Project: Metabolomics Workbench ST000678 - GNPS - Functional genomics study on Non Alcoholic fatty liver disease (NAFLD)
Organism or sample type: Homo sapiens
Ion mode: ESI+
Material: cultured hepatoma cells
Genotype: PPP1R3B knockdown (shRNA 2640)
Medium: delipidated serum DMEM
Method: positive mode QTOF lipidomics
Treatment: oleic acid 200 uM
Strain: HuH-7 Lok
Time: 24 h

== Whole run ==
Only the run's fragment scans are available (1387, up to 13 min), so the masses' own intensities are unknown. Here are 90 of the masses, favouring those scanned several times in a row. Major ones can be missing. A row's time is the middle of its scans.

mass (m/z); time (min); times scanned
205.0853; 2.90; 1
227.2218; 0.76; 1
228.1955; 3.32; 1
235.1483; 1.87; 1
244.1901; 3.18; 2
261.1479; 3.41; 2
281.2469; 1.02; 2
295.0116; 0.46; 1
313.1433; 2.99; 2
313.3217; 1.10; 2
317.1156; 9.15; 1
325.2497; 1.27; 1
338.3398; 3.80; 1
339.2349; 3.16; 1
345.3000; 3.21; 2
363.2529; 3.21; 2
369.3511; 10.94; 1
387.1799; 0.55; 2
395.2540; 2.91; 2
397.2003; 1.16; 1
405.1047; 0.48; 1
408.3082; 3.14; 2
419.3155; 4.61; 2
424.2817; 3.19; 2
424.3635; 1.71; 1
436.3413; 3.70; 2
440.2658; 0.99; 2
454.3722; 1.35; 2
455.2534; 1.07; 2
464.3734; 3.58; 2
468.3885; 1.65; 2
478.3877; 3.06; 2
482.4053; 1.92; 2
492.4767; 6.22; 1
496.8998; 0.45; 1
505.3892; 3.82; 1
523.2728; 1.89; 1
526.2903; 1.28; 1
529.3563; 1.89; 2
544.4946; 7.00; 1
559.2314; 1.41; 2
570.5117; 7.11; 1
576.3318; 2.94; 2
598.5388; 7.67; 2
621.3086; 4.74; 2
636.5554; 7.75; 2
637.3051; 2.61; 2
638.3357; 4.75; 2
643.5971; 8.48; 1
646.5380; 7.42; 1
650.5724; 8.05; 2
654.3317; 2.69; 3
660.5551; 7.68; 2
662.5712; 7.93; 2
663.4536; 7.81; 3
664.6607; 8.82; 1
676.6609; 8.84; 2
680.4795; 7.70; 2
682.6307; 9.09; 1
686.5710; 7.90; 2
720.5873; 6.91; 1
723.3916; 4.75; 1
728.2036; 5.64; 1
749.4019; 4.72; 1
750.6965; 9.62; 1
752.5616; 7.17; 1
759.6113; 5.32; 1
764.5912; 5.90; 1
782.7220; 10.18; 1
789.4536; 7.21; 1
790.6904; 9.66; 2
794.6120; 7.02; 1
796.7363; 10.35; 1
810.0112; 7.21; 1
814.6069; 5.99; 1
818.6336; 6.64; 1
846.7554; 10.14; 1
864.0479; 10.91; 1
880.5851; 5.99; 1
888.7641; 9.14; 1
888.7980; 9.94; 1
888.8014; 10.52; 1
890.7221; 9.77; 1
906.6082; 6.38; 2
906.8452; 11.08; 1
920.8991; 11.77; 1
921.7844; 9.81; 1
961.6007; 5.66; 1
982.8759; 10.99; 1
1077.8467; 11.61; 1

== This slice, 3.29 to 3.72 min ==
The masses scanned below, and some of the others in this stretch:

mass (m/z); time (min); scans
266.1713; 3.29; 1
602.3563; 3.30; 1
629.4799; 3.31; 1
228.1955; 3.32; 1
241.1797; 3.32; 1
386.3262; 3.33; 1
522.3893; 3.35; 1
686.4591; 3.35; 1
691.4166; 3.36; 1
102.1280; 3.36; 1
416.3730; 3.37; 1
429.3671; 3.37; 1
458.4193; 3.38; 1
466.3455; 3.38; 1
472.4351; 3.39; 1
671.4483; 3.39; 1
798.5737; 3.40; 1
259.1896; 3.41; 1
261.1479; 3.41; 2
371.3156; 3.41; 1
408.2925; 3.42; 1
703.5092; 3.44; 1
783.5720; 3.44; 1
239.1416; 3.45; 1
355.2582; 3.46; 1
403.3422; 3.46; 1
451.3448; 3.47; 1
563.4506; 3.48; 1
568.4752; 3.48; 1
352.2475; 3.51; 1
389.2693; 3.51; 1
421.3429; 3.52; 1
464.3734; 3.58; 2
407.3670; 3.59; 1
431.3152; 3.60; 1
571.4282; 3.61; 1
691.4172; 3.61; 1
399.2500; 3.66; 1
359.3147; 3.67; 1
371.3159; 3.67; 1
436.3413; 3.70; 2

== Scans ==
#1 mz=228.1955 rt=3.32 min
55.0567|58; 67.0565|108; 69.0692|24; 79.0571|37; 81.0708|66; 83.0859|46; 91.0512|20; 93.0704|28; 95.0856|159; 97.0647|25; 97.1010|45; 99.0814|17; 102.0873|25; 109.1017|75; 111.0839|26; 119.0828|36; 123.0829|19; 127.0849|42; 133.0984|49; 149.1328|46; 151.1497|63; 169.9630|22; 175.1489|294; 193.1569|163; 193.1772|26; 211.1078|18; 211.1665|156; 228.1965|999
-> Composition C13H26NO2+; not identified further.

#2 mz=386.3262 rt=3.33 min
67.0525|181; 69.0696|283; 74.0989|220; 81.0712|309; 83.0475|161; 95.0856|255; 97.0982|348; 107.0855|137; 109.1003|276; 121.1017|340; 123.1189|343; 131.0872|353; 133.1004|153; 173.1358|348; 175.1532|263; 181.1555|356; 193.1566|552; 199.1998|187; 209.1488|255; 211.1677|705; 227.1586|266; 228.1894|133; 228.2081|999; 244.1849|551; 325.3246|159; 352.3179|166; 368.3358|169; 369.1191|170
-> Composition C22H44NO4+; not identified further.

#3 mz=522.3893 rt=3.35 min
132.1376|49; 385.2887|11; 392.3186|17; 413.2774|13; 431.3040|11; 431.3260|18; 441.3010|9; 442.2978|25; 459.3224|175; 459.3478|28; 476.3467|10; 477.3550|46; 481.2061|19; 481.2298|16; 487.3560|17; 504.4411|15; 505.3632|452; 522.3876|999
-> Tentative composition C29H52N3O5+.
Fragment ions:
522.3876: precursor
505.3632: C29H49N2O5+ (NH3 lost)
459.3224: C27H43N2O4+
431.3260: C26H43N2O3+ (C3H9NO2 lost)
132.1376: C7H18NO+

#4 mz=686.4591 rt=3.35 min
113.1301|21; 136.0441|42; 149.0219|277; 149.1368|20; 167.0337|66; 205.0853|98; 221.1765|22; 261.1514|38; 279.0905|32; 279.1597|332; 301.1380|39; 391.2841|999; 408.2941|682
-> Tentative composition C40H64NO8+. Another ion of the same compound would help confirm this.
Fragment ions:
408.2941: C20H42NO7+
391.2841: C24H39O4+
279.1597: C16H23O4+
205.0853: C12H13O3+
167.0337: C8H7O4+

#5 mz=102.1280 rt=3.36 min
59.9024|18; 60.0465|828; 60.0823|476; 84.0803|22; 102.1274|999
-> Tentative composition C6H16N+.

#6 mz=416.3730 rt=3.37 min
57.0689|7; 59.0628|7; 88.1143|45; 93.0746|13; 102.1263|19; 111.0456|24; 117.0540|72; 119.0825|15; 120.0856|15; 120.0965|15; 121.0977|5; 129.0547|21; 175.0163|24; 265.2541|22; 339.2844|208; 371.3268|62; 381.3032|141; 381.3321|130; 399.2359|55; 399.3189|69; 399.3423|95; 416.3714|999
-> Tentative composition C24H50NO4+.

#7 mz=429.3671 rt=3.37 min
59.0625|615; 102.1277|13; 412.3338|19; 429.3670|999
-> Tentative composition C24H49N2O4+. Another ion of the same compound would help confirm this.

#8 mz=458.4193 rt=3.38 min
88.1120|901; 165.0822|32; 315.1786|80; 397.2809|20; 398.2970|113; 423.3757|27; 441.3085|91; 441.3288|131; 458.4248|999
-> By mass alone: 88.1120 C5H14N+. Candidate ion formulas, none certain: C27H56NO4+ 0.37. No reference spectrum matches.

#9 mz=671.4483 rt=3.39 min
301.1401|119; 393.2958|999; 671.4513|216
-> Tentative composition C38H64NaO8+.
Fragment ions:
671.4513: precursor
393.2958: C22H42NaO4+
301.1401: C16H22NaO4+

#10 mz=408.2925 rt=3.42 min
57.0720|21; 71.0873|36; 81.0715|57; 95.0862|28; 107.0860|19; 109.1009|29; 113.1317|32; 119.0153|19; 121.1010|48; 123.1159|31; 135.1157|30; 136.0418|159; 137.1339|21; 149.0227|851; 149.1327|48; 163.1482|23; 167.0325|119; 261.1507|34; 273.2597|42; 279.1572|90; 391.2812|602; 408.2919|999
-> Tentative composition C24H42NO2S+. A better scan would help confirm this. Some main peaks are unassigned, so the spectrum may be mixed.

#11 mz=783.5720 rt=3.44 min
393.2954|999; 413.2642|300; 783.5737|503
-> Tentative composition C46H80NaO8+. A better scan would help confirm this.
Fragment ions:
783.5737: precursor
413.2642: C24H38NaO4+
393.2954: C22H42NaO4+

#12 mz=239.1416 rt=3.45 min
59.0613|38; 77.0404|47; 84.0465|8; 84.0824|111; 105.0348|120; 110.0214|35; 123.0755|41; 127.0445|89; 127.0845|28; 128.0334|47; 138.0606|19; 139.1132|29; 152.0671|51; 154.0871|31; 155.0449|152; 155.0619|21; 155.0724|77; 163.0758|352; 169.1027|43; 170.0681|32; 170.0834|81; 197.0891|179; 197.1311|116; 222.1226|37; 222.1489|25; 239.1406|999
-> Neutral losses: C2H2O to 197.1311. No confident formula. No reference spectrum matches.

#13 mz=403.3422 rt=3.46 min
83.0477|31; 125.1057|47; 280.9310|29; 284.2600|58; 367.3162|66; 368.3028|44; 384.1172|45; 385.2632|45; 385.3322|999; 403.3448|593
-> Neutral losses: H2O to 385.3322. Candidate ion formulas, none certain: C23H47O5+ 0.78; C24H43N4O+ 0.15. The first would be C23H46O5 as [M+H]+. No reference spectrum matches.

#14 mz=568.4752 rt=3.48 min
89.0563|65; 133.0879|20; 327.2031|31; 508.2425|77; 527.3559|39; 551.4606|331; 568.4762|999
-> Tentative composition C30H66NO8+. A better scan would help confirm this.

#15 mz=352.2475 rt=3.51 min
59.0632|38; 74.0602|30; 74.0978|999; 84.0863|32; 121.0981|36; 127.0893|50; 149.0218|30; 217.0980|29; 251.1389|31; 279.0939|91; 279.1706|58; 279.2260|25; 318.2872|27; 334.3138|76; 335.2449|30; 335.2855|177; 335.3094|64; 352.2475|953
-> Tentative composition C20H34NO4+. This spectrum alone may not be enough to confirm it.

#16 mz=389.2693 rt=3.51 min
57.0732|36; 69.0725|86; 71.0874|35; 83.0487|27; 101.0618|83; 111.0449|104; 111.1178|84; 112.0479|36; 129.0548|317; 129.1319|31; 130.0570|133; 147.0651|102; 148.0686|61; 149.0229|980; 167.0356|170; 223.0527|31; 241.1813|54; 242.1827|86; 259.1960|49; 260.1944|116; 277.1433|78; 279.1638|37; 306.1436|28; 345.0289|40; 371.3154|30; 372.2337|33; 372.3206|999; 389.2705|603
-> By mass alone: 129.0548 C6H9O3+, 111.0449 C6H7O2+. No confident formula. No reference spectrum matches.

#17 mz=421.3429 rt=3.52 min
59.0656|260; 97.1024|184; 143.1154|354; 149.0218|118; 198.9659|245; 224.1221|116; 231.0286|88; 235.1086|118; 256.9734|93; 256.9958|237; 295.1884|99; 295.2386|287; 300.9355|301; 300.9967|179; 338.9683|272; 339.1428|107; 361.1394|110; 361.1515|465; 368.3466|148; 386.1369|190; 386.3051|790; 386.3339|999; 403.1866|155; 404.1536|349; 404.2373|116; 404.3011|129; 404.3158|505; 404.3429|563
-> Neutral losses: NH3 to 404.3158, H2O + NH3 to 386.3051. No confident formula. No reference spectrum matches.

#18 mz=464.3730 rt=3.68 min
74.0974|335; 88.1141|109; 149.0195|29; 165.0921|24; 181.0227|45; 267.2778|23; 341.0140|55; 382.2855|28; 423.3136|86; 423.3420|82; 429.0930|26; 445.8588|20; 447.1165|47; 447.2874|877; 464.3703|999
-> Tentative composition C28H50NO4+. A better scan would help confirm this.

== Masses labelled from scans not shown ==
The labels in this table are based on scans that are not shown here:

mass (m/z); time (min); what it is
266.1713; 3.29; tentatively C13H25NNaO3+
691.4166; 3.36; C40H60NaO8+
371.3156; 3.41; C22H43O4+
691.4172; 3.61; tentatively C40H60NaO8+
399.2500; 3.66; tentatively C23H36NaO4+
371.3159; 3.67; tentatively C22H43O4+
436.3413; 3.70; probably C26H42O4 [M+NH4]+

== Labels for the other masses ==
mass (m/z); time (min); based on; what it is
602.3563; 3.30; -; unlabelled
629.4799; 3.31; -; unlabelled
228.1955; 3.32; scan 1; probably C13H26NO2+
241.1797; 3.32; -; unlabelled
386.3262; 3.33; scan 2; probably C22H44NO4+
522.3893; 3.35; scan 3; tentatively C29H52N3O5+
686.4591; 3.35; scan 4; tentatively C40H64NO8+
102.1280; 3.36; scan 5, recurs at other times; tentatively C6H16N+ (perhaps background, or a peak's tail)
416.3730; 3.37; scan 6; tentatively C24H50NO4+
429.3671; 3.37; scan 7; tentatively C24H49N2O4+
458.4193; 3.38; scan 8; unlabelled
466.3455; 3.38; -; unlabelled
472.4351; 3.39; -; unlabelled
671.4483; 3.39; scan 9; tentatively C38H64NaO8+
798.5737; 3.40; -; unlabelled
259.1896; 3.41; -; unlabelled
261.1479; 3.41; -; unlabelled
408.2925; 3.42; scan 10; tentatively C24H42NO2S+ (the spectrum may be mixed)
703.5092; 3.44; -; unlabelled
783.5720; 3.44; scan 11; tentatively C46H80NaO8+
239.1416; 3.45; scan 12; unlabelled
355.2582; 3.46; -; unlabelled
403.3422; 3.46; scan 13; unlabelled
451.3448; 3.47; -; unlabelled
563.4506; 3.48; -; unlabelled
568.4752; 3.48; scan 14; tentatively C30H66NO8+
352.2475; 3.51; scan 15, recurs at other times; tentatively C20H34NO4+ (perhaps background, or a peak's tail)
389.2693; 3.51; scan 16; unlabelled
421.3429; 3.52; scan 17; unlabelled
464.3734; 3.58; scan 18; tentatively C28H50NO4+
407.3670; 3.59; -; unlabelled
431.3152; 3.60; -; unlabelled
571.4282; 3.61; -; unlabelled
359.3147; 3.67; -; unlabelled